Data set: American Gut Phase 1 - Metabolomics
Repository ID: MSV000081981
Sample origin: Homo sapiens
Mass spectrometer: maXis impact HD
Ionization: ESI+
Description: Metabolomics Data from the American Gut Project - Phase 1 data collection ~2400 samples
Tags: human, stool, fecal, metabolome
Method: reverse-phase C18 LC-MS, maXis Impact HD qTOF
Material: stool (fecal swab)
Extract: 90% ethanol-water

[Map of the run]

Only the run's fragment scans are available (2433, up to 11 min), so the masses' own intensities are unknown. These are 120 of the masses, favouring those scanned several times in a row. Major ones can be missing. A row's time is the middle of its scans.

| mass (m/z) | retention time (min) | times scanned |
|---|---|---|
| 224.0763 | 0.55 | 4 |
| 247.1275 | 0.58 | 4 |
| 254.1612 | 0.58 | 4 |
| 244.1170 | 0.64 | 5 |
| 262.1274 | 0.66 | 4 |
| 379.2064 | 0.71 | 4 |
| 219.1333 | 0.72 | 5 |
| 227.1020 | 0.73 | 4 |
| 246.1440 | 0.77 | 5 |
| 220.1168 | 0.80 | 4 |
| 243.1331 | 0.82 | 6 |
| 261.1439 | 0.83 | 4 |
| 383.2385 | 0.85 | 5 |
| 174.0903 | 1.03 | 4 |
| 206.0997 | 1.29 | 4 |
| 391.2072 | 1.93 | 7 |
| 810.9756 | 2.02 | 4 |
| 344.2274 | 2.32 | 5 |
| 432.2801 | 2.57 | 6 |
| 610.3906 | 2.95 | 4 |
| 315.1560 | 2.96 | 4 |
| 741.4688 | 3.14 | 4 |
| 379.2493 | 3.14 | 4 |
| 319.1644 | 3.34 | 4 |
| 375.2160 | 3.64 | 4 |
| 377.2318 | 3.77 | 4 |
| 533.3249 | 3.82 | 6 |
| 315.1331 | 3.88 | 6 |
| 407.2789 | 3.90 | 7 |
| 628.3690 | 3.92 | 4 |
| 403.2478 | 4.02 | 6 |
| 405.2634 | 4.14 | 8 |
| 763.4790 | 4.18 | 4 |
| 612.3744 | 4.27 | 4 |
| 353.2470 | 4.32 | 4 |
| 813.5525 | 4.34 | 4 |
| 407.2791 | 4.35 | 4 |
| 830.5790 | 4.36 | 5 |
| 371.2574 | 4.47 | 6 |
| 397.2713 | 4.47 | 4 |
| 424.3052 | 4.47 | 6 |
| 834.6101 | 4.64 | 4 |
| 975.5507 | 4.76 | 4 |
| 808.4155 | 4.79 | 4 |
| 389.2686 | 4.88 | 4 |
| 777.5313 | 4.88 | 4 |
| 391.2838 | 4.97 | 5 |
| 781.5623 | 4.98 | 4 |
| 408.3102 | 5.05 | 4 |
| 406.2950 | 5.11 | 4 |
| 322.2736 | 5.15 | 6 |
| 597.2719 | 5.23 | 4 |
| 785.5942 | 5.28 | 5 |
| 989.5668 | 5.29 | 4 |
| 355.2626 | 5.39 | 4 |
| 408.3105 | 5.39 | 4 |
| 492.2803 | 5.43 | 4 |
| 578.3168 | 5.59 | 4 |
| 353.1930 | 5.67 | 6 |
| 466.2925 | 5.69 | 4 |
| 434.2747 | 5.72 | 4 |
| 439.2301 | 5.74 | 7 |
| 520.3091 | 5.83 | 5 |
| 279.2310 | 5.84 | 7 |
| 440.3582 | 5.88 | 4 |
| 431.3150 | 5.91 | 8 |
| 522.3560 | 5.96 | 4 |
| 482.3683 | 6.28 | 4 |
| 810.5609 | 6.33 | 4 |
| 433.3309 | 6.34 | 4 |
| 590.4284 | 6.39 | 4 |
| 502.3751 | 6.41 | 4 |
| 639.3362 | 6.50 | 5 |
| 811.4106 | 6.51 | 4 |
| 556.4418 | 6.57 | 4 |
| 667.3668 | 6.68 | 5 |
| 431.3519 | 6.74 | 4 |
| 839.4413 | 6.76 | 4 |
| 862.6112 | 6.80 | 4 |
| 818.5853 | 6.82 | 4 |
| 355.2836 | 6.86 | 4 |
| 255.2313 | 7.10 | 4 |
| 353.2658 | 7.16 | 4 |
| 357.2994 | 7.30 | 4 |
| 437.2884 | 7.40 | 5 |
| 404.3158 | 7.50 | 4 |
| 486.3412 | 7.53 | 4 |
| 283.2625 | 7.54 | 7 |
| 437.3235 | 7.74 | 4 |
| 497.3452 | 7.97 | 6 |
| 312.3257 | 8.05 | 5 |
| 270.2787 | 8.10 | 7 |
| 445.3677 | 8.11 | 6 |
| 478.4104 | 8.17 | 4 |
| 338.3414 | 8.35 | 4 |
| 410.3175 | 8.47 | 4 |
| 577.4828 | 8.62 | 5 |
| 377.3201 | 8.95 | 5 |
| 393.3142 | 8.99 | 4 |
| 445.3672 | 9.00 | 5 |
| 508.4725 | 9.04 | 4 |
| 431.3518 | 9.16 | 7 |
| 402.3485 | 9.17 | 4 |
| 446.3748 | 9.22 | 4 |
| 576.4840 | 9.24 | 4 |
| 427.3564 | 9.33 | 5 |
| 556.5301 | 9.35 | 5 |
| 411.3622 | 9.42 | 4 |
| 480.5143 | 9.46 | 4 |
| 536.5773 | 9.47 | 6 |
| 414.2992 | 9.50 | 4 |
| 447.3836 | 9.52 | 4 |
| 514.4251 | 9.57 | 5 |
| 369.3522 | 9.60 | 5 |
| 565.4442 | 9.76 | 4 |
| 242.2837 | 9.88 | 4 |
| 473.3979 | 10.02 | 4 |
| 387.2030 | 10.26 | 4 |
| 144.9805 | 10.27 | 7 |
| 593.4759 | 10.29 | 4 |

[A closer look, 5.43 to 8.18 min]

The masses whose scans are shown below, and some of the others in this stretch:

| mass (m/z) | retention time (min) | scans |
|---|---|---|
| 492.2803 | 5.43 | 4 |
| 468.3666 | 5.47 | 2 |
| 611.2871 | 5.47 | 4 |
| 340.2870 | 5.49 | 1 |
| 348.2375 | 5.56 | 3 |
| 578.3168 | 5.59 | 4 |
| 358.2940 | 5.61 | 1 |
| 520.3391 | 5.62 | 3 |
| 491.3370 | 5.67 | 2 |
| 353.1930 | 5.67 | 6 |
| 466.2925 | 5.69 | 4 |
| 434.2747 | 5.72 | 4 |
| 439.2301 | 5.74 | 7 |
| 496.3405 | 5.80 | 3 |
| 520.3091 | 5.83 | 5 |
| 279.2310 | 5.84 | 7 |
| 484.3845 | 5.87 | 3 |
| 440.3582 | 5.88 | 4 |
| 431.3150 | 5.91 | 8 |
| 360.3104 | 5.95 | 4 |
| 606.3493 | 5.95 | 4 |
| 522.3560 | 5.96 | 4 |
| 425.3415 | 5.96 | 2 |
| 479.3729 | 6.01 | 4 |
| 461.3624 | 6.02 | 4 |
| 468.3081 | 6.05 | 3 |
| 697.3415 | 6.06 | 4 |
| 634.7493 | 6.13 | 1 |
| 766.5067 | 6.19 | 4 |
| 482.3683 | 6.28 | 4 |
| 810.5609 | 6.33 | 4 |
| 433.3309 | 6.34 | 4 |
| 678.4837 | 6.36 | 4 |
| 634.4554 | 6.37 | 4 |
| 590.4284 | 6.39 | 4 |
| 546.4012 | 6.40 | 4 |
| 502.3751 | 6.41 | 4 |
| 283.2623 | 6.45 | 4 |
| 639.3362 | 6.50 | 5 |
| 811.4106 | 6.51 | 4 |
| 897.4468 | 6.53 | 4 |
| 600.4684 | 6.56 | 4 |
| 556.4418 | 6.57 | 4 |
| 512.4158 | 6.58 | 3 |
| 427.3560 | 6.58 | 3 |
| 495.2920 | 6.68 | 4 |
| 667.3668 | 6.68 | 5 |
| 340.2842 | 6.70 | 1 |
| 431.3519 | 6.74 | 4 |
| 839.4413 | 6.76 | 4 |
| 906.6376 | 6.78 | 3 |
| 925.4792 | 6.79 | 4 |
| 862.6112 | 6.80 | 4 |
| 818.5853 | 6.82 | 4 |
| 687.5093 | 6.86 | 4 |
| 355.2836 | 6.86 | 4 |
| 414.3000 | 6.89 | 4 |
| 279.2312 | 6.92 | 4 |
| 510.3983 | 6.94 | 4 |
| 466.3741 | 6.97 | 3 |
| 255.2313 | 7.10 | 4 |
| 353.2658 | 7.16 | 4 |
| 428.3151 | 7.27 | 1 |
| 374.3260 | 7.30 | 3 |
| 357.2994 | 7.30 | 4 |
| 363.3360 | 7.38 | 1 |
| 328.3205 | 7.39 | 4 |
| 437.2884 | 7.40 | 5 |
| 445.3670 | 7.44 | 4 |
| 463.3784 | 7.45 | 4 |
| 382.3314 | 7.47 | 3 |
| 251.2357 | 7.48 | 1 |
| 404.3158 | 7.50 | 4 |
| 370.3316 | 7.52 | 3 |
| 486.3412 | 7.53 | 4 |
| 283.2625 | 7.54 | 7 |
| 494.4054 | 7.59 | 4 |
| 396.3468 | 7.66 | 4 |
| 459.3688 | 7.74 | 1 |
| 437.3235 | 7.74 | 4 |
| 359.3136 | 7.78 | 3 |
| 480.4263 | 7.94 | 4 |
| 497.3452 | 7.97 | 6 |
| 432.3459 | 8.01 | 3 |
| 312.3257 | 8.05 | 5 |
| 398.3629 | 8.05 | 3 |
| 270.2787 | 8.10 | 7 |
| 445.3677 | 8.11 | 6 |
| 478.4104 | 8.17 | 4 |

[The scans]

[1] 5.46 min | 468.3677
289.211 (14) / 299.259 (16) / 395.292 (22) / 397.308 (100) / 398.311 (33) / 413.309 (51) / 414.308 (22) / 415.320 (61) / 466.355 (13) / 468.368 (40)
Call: The ion is C27H50NO5+. Estimated probability 1.00.
Peak formulas, by exact mass:
- 397.308 C27H41O2+
- 414.308 C27H42O3+•
- 415.320 C27H43O3+ loss of 2 H2O + NH3
- 468.368 precursor

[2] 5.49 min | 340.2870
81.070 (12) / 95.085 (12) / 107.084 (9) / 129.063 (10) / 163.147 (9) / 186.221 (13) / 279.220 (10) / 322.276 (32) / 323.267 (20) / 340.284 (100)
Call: Best ion formula, uncertain: C20H38NO3+. This scan alone may not settle the call.

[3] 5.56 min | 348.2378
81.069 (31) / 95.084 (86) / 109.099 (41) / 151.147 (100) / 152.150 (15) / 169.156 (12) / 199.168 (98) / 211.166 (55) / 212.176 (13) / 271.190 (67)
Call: Likely formula C17H30O6 ([M+NH4]+, ion C17H34NO6+). Estimated probability 0.97.
Peak formulas, by exact mass:
- 81.069 C6H9+
- 95.084 C7H11+
- 151.147 C11H19+ loss of C6H15NO6
- 199.168 C12H23O2+ loss of C5H11NO4
- 271.190 C15H27O4+ loss of C2H7NO2
Ranked candidates for C17H30O6 [M+NH4]+:
- CCCCCCCCC(OC(C)=O)C(COC(C)=O)OC(C)=O (in silico) 0.15
- 2,2-bis(acetyloxymethyl)nonyl acetate, CCCCCCCC(COC(C)=O)(COC(C)=O)COC(C)=O 0.09
- (3,7-diacetyloxy-2,8-dimethylnonan-5-yl) acetate, CC(=O)OC(CC(OC(C)=O)C(C)C)CC(OC(C)=O)C(C)C 0.05
- something else 0.71

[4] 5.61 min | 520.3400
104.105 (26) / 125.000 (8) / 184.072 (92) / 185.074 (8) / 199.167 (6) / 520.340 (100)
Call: [M+H]+ of LPC 18:2, C26H50NO7P (rule-based lipid annotation). Double-bond position and branching are not determined.
Peak formulas, by exact mass:
- 104.105 C5H14NO+
- 125.000 C2H6O4P+
- 184.072 C5H15NO4P+
- 199.167 C12H23O2+
- 520.340 precursor

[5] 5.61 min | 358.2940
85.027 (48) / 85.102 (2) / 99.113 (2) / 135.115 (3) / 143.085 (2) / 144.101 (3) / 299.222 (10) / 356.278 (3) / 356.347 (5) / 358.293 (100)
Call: Lipid: CAR 13:0 (C20H39NO4, [M+H]+). Branching and the place of the chain on the backbone are not determined.
Peak formulas, by exact mass:
- 85.027 C4H5O2+
- 85.102 C6H13+
- 143.085 C11H11+
- 144.101 C7H14NO2+
- 358.293 precursor

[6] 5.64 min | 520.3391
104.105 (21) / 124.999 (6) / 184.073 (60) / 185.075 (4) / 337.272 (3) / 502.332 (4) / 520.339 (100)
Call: [M+H]+ of LPC 18:2, C26H50NO7P (rule-based lipid annotation).
Peak formulas, by exact mass:
- 104.105 C5H14NO+
- 124.999 C2H6O4P+
- 184.073 C5H15NO4P+
- 337.272 C21H37O3+ loss of C5H14NO4P
- 520.339 precursor

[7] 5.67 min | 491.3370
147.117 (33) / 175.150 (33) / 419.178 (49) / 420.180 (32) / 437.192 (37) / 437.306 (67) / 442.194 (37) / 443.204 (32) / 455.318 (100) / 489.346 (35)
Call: Best ion formula, uncertain: C29H47O6+. Much of the strong signal is not assigned to this ion.

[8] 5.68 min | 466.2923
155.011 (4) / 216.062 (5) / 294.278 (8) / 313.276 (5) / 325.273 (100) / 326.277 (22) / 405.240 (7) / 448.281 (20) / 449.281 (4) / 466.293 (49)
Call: [M+H]+ of LPE 17:1, C22H44NO7P (rule-based lipid annotation).
Peak formulas, by exact mass:
- 216.062 C5H15NO6P+
- 294.278 C19H36NO+ loss of C3H9O6P
- 325.273 C20H37O3+ loss of C2H8NO4P
- 448.281 C22H43NO6P+ loss of H2O
- 466.293 precursor

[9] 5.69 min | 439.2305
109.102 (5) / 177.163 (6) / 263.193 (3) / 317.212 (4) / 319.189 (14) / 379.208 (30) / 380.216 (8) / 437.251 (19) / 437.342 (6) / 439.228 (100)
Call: Likely formula C21H36O8 ([M+Na]+, ion C21H36NaO8+). Estimated probability 0.93.
Peak formulas, by exact mass:
- 177.163 C13H21+
- 319.189 C19H27O4+
- 439.228 precursor

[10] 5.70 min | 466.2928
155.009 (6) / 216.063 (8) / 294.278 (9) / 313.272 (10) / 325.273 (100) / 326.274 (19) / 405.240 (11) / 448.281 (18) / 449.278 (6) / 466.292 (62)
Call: lysophosphatidylethanolamine; LPE 17:1; C22H44NO7P; [M+H]+. The chain is known only by its carbons and double bonds.
Peak formulas, by exact mass:
- 155.009 C3H8O5P+
- 294.278 C19H36NO+ loss of C3H9O6P
- 313.272 C19H37O3+ loss of C3H8NO4P
- 325.273 C20H37O3+ loss of C2H8NO4P
- 405.240 C20H38O6P+ loss of C2H7NO
- 448.281 C22H43NO6P+ loss of H2O

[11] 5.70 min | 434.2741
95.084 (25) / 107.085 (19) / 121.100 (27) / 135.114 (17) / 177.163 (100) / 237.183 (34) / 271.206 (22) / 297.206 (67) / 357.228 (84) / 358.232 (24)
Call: Elutes with scan 9, and the two masses fit one molecule, C21H36O8, as [M+Na]+ there and [M+NH4]+ here. So this ion is probably C21H40NO8+.
Peak formulas, by exact mass:
- 95.084 C7H11+
- 107.085 C8H11+
- 121.100 C9H13+
- 177.163 C13H21+
- 237.183 C15H25O2+ loss of C6H15NO6

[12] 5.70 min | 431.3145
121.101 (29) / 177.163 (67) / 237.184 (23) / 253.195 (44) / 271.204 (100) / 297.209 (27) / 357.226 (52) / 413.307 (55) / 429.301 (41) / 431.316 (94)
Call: Likely formula C27H42O4 ([M+H]+, ion C27H43O4+). Estimated probability 0.91.
Peak formulas, by exact mass:
- 121.101 C9H13+
- 177.163 C13H21+
- 237.184 C15H25O2+ loss of C12H18O2
- 253.195 C19H25+ loss of C8H18O4
- 271.204 C19H27O+ loss of C8H16O3
- 431.316 precursor
Ranked candidates for C27H42O4 [M+H]+:
- 1beta-Hydroxycrabbogenin, C=C1CCC2(OC1)OC1CC3C4CCC5CC(O)CC(O)C5(C)C4CCC3(C)C1C2C 0.08
- CC1C2C(CC3C4CCC5CC(O)CCC5(C)C4C=CC32C)OC12CCC(C)(O)CO2 0.04
- something else 0.88

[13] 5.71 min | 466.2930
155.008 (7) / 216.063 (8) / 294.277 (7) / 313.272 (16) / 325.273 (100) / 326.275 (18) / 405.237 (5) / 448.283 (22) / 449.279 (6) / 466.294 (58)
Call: Lipid: LPE 17:1 (C22H44NO7P, [M+H]+).
Peak formulas, by exact mass:
- 155.008 C3H8O5P+
- 294.277 C19H36NO+ loss of C3H9O6P
- 313.272 C19H37O3+ loss of C3H8NO4P
- 325.273 C20H37O3+ loss of C2H8NO4P
- 405.237 C20H38O6P+ loss of C2H7NO
- 466.294 precursor

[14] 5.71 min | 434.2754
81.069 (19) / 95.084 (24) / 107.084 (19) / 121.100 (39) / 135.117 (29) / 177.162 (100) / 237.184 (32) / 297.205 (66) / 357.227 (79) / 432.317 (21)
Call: Elutes with scan 9, and together they fit one molecule, C21H36O8, as [M+Na]+ there and [M+NH4]+ here. The ion is then C21H40NO8+.
Peak formulas, by exact mass:
- 81.069 C6H9+
- 95.084 C7H11+
- 107.084 C8H11+
- 121.100 C9H13+
- 135.117 C10H15+
- 177.162 C13H21+
- 237.184 C15H25O2+ loss of C6H15NO6
- 297.205 C17H29O4+ loss of C4H11NO4
- 357.227 C19H33O6+ loss of C2H7NO2
Ranked candidates for C21H36O8 [M+NH4]+:
- [7-acetyloxy-4,4-bis(3-acetyloxypropyl)heptyl] acetate, CC(=O)OCCCC(CCCOC(C)=O)(CCCOC(C)=O)CCCOC(C)=O 0.07
- [(2S,3S,4R)-2,3,4-triacetyloxytridecyl] acetate, CCCCCCCCCC(OC(C)=O)C(OC(C)=O)C(COC(C)=O)OC(C)=O 0.05
- something else 0.88

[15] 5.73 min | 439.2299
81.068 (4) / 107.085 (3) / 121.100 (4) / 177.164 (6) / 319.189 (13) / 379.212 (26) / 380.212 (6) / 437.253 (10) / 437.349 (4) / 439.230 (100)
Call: Likely formula C21H36O8 ([M+Na]+, ion C21H36NaO8+). Estimated probability 0.95.
Peak formulas, by exact mass:
- 81.068 C6H9+
- 107.085 C8H11+
- 121.100 C9H13+
- 319.189 C19H27O4+
- 379.212 C21H31O6+
- 439.230 precursor

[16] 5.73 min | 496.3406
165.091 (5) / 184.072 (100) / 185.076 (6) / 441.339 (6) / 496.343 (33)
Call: The ion is C24H51NO7P+. Estimated probability 0.97.
Peak formulas, by exact mass:
- 184.072 C5H15NO4P+

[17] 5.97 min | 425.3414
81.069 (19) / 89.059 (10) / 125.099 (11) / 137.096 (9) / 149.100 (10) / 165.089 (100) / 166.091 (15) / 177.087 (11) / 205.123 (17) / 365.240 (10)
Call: [M+H]+ of C29H44O2; a weak lead is alpha-Tocotrienol, CC(C)=CCCC(C)=CCCC(C)=CCCC1(C)CCc2c(C)c(O)c(C)c(C)c2O1 or something close to it. Estimated probability 0.52. Likely class: Prenol lipids.
Peak formulas, by exact mass:
- 81.069 C6H9+
- 137.096 C9H13O+
- 165.089 C10H13O2+
Ranked candidates for C29H44O2 [M+H]+:
- alpha-Tocotrienol, CC(C)=CCCC(C)=CCCC(C)=CCCC1(C)CCc2c(C)c(O)c(C)c(C)c2O1 0.29
- C=C(C)CCCC(C)=CCCC(C)=CCCC1(C)CCc2c(C)c(O)c(C)c(C)c2O1 0.12
- CC(=CCCC(C)=CCCC1(C)CCc2c(C)c(O)c(C)c(C)c2O1)CC=CC(C)C 0.05
- something else 0.54

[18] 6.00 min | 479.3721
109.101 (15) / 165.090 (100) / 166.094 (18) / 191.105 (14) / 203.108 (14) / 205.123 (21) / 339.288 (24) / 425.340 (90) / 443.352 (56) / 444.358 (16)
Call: Likely formula C29H50O5 ([M+H]+, ion C29H51O5+). Estimated probability 0.96.
Peak formulas, by exact mass:
- 109.101 C8H13+
- 165.090 C10H13O2+
- 191.105 C12H15O2+
- 339.288 C21H39O3+ loss of C8H12O2
- 425.340 C29H45O2+ loss of 3 H2O
- 443.352 C29H47O3+ loss of 2 H2O
Ranked candidates for C29H50O5 [M+H]+:
- Cc1c(C)c2c(c(C)c1O)CCC(C)(CCCC(C)CCCC(C)(O)CCC(O)C(C)(C)O)O2 0.29
- Cc1c(C)c2c(c(C)c1O)CCC(C)(CCCC(CO)CCCC(CO)CCCC(C)CO)O2 0.07
- CCC(O)C(O)CCC(C)(O)CCCC(C)CCCC1(C)CCc2c(C)c(O)c(C)c(C)c2O1 0.06
- something else 0.58

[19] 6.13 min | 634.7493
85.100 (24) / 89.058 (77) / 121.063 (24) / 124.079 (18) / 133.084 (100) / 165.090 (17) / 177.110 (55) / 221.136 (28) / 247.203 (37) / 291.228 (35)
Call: Low-mass fragments fit 85.100 C6H13+.

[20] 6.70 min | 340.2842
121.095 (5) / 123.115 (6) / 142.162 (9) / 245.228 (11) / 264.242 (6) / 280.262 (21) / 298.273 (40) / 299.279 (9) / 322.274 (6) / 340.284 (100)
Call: The ion is C20H38NO3+. Estimated probability 0.99.
Peak formulas, by exact mass:
- 123.115 C9H15+
- 280.262 C18H34NO+ loss of C2H4O2
- 298.273 C18H36NO2+ loss of C2H2O
- 322.274 C20H36NO2+ loss of H2O
- 340.284 precursor
Ranked candidates for C20H37NO3 [M+H]+:
- 2-acetamidooctadec-9-enoic acid, CCCCCCCCC=CCCCCCCC(NC(C)=O)C(=O)O 0.15
- N-[(E,2S)-1-hydroxy-3-oxooctadec-4-en-2-yl]acetamide, CCCCCCCCCCCCCC=CC(=O)C(CO)NC(C)=O 0.03
- something else 0.82

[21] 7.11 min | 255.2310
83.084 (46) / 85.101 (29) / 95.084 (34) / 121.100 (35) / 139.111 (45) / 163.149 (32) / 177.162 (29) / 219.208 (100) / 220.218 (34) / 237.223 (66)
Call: The ion is C16H31O2+. Possibly formed in the source. Estimated probability 1.00.
Peak formulas, by exact mass:
- 83.084 C6H11+ loss of C10H20O2
- 85.101 C6H13+ loss of C10H18O2
- 95.084 C7H11+ loss of C9H20O2
- 121.100 C9H13+
- 139.111 C9H15O+ loss of C7H16O
- 177.162 C13H21+
- 219.208 C16H27+ loss of 2 H2O

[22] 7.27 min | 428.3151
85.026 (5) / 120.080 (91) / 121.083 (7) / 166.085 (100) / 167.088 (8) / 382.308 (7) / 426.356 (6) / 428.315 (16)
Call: C27H41NO3, seen as [M+H]+: FA 18:2 amide of phenylalanine. Double-bond position and branching are not determined.
Peak formulas, by exact mass:
- 120.080 C8H10N+
- 166.085 C9H12NO2+
- 382.308 C26H40NO+ loss of CH2O2
- 428.315 precursor

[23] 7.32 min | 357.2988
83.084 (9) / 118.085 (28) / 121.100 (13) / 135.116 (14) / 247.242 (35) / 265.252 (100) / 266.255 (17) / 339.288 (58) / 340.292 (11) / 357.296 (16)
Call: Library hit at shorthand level: MG 18:1 | C21H40O4 | [M+H]+. Double-bond position and branching are not determined.
Peak formulas, by exact mass:
- 83.084 C6H11+
- 121.100 C9H13+
- 135.116 C10H15+
- 247.242 C18H31+
- 265.252 C18H33O+ loss of C3H8O3
- 339.288 C21H39O3+ loss of H2O
- 357.296 precursor

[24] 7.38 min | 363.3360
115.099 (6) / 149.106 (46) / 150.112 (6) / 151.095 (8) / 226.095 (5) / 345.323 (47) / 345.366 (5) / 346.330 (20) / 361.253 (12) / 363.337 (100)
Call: Neutral losses: H2O to 345.323. Ranked ion formulas (unconfirmed): C23H43N2O+, score 0.92. Top candidate: [M+H]+ of C23H42N2O. Under C23H43N2O+: peaks explained: 345.323 C23H41N2+, 149.106 C9H13N2+.

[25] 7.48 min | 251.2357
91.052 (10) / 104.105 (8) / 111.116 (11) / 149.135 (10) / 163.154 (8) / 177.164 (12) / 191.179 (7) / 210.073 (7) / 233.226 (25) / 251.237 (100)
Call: The ion is C17H31O+.

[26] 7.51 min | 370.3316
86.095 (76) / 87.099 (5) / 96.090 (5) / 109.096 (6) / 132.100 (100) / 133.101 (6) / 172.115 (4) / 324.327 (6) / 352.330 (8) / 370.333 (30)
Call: Likely formula C22H43NO3 ([M+H]+, ion C22H44NO3+). Estimated probability 0.96.
Peak formulas, by exact mass:
- 86.095 C5H12N+
- 132.100 C6H14NO2+
- 370.333 precursor

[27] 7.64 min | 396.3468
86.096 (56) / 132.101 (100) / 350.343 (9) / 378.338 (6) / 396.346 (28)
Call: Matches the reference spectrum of FA 18:1 amide of leucine: C24H45NO3, ion [M+H]+.
Peak formulas, by exact mass:
- 86.096 C5H12N+
- 132.101 C6H14NO2+
- 396.346 precursor

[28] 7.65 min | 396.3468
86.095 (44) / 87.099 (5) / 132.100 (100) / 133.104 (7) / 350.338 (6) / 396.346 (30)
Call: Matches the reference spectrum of FA 18:1 amide of leucine: C24H45NO3, ion [M+H]+. Double-bond position and branching are not determined.
Peak formulas, by exact mass:
- 86.095 C5H12N+
- 132.100 C6H14NO2+
- 350.338 C23H44NO+ loss of CH2O2
- 396.346 precursor

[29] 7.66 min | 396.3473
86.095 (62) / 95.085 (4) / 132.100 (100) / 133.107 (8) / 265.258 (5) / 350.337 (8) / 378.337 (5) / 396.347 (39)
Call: C24H45NO3, [M+H]+: FA 18:1 amide of leucine or an isomer (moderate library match). Double-bond position and branching are not determined.
Peak formulas, by exact mass:
- 86.095 C5H12N+
- 95.085 C7H11+
- 132.100 C6H14NO2+
- 350.337 C23H44NO+ loss of CH2O2
- 396.347 precursor

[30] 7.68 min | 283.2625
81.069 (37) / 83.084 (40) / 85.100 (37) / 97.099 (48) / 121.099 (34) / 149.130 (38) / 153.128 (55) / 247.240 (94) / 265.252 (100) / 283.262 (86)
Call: The ion is C18H35O2+. Estimated probability 1.00.
Peak formulas, by exact mass:
- 81.069 C6H9+
- 83.084 C6H11+
- 85.100 C6H13+ loss of C12H22O2
- 97.099 C7H13+ loss of C11H22O2
- 247.240 C18H31+ loss of 2 H2O
- 265.252 C18H33O+ loss of H2O
- 283.262 precursor

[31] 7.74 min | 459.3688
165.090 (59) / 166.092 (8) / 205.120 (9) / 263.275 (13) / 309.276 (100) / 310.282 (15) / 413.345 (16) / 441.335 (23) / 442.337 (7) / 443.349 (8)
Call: Likely formula C26H50O6 ([M+H]+, ion C26H51O6+). Estimated probability 0.90.
Peak formulas, by exact mass:
- 165.090 C10H13O2+
- 205.120 C13H17O2+
- 309.276 C20H37O2+ loss of C6H14O4

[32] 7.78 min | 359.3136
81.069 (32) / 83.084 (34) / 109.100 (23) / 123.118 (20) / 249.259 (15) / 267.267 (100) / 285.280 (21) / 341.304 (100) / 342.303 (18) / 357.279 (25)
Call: The ion is C21H43O4+. Estimated probability 0.99.
Peak formulas, by exact mass:
- 81.069 C6H9+
- 83.084 C6H11+
- 109.100 C8H13+
- 267.267 C18H35O+ loss of C3H8O3
- 341.304 C21H41O3+ loss of H2O

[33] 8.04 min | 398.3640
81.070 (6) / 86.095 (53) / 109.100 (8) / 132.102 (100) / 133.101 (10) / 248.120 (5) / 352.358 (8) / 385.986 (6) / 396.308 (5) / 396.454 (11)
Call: Likely formula C24H47NO3 ([M+H]+, ion C24H48NO3+). Estimated probability 0.95.
Peak formulas, by exact mass:
- 81.070 C6H9+
- 86.095 C5H12N+
- 109.100 C8H13+
- 132.102 C6H14NO2+
- 133.101 C10H13+
Ranked candidates for C24H47NO3 [M+H]+:
- 4-methyl-2-(octadecanoylamino)pentanoic acid, CCCCCCCCCCCCCCCCCC(=O)NC(CC(C)C)C(=O)O 0.35
- 3-methyl-2-(octadecanoylamino)pentanoic acid, CCCCCCCCCCCCCCCCCC(=O)NC(C(=O)O)C(C)CC 0.05
- something else 0.60

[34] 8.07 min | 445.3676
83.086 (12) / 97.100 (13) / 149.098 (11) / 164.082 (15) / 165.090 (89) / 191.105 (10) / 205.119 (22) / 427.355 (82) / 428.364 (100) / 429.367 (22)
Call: The ion is C29H49O3+. Estimated probability 1.00.
Peak formulas, by exact mass:
- 97.100 C7H13+
- 164.082 C10H12O2+•
- 165.090 C10H13O2+
- 191.105 C12H15O2+
- 205.119 C13H17O2+
- 427.355 C29H47O2+ loss of H2O
- 428.364 C29H48O2+•

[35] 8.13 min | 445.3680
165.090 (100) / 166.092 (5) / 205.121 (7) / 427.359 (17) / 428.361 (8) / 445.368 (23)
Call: The ion is C29H49O3+. Estimated probability 1.00.
Peak formulas, by exact mass:
- 165.090 C10H13O2+
- 205.121 C13H17O2+
- 445.368 precursor

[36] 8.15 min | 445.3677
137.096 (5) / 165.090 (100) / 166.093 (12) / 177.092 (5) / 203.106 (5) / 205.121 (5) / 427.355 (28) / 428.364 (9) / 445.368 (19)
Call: The ion is C29H49O3+. Estimated probability 1.00.
Peak formulas, by exact mass:
- 137.096 C9H13O+
- 165.090 C10H13O2+
- 203.106 C13H15O2+
- 205.121 C13H17O2+
- 427.355 C29H47O2+ loss of H2O
- 445.368 precursor

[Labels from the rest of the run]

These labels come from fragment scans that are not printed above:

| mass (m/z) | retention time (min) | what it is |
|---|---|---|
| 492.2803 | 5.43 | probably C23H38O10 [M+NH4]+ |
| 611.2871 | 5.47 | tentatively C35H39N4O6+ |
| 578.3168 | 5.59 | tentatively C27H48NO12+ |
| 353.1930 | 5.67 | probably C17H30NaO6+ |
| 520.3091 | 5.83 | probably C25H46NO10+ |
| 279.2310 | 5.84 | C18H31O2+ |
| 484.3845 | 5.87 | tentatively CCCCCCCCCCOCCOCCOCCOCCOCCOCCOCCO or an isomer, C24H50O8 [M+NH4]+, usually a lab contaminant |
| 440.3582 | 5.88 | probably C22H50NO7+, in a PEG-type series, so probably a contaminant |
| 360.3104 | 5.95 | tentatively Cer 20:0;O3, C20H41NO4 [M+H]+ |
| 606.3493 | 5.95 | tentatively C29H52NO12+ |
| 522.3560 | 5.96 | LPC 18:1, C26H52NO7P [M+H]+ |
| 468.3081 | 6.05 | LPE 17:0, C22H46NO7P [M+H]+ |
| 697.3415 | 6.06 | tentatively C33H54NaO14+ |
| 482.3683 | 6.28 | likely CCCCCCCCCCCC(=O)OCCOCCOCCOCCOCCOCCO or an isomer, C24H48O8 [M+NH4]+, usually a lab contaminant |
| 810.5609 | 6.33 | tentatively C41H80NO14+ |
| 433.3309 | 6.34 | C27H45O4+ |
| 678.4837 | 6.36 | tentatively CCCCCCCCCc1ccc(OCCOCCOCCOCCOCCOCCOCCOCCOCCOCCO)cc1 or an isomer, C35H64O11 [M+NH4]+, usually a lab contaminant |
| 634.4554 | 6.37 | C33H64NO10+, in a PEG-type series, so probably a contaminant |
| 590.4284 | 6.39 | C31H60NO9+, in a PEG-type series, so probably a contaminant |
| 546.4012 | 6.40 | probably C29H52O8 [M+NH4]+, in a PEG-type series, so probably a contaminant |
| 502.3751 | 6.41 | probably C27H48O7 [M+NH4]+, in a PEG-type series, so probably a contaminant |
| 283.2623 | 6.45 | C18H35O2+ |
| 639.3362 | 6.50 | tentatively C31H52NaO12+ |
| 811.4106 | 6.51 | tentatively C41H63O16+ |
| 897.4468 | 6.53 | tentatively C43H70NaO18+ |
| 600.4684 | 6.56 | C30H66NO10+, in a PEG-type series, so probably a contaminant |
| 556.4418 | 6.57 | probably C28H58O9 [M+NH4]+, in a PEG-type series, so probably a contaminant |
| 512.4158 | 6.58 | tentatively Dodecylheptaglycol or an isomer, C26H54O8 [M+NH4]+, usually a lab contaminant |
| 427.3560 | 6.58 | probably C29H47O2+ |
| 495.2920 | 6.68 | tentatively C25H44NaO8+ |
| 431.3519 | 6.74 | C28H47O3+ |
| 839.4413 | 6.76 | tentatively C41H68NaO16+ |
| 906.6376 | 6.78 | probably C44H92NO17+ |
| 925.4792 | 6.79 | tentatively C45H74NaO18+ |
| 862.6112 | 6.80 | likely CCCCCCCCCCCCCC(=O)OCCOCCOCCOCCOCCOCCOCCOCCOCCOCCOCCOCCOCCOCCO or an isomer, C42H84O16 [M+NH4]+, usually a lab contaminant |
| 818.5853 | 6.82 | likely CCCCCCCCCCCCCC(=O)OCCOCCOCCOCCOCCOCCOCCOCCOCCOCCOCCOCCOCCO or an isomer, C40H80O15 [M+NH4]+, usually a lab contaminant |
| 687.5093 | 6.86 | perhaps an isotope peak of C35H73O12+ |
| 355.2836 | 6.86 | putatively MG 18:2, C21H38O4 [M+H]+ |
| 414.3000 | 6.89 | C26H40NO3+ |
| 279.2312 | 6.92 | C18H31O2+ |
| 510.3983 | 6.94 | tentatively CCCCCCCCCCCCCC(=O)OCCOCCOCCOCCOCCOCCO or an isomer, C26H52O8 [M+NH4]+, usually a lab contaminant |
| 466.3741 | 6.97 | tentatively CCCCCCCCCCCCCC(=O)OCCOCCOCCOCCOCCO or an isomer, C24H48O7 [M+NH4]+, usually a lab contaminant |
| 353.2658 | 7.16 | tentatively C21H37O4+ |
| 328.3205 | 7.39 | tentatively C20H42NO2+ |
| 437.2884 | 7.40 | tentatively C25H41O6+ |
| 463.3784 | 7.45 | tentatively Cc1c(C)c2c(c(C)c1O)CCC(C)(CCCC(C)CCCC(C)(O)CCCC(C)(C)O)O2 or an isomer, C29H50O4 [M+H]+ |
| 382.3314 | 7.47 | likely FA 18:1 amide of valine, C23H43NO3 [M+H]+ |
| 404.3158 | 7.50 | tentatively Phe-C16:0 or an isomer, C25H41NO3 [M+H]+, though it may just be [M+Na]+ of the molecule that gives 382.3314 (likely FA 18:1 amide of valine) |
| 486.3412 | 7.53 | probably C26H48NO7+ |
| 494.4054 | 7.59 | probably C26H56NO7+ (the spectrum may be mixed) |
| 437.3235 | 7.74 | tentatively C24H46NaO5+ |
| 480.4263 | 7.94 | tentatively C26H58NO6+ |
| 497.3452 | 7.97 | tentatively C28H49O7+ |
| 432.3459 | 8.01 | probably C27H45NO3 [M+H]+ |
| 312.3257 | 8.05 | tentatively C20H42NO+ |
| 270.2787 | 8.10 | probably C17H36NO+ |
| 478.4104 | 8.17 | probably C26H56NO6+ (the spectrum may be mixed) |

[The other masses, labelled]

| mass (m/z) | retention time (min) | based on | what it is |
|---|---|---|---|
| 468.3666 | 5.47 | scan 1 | C27H50NO5+ |
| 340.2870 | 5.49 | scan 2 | tentatively C20H38NO3+ |
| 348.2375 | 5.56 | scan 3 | probably C17H30O6 [M+NH4]+ |
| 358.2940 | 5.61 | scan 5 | CAR 13:0, C20H39NO4 [M+H]+ |
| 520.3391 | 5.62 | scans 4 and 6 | LPC 18:2, C26H50NO7P [M+H]+ |
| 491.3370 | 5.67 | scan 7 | tentatively C29H47O6+ (the spectrum may be mixed) |
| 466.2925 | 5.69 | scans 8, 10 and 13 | LPE 17:1, C22H44NO7P [M+H]+ |
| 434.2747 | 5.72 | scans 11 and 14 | probably C21H36O8 [M+NH4]+ |
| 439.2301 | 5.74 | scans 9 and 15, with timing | probably [M+Na]+ of the molecule that gives 434.2747 (C21H36O8) |
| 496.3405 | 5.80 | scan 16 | C24H51NO7P+ |
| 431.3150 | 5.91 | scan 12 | probably C27H42O4 [M+H]+ |
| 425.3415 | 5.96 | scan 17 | tentatively alpha-Tocotrienol or an isomer, C29H44O2 [M+H]+ |
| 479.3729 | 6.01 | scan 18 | probably C29H50O5 [M+H]+ |
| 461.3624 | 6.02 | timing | probably [M+H-H2O]+ of the molecule that gives 479.3729 (C29H50O5) |
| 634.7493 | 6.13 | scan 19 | unknown |
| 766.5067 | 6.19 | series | probably an ethoxylated polymer, in a series 44.026 Da apart in neutral mass |
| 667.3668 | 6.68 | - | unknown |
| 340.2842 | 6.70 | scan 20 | C20H38NO3+ |
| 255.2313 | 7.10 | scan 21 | C16H31O2+ |
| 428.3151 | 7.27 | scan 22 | putatively FA 18:2 amide of phenylalanine, C27H41NO3 [M+H]+ |
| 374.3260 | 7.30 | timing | probably [M+NH4]+ of the molecule that gives 357.2994 (putatively MG 18:1) |
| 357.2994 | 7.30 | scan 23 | putatively MG 18:1, C21H40O4 [M+H]+ |
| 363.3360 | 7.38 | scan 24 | unknown |
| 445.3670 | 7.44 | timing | probably [M+H-H2O]+ of the molecule that gives 463.3784 (C29H50O4) |
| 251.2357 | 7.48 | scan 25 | probably C17H31O+ |
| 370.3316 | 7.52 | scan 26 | probably C22H43NO3 [M+H]+ |
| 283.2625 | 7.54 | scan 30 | C18H35O2+ |
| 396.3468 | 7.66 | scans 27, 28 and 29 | putatively FA 18:1 amide of leucine, C24H45NO3 [M+H]+ |
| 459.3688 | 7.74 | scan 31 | probably C26H50O6 [M+H]+ |
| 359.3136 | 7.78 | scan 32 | C21H43O4+ |
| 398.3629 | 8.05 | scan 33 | probably C24H47NO3 [M+H]+ |
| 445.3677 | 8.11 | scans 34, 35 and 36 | C29H49O3+ |

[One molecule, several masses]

- At 5.72 min, 2 masses probably come from one molecule, C21H36O8: 434.2747 [M+NH4]+ and 439.2301 [M+Na]+.
- At 6.01 min, 2 masses probably come from one molecule, C29H50O5: 479.3729 [M+H]+ and 461.3624 [M+H-H2O]+.
- At 7.30 min, 2 masses probably come from one molecule, putatively MG 18:1 (C21H40O4): 357.2994 [M+H]+ and 374.3260 [M+NH4]+.
- At 7.45 min, 2 masses probably come from one molecule, tentatively Cc1c(C)c2c(c(C)c1O)CCC(C)(CCCC(C)CCCC(C)(O)CCCC(C)(C)O)O2 or an isomer (C29H50O4): 463.3784 [M+H]+ and 445.3670 [M+H-H2O]+.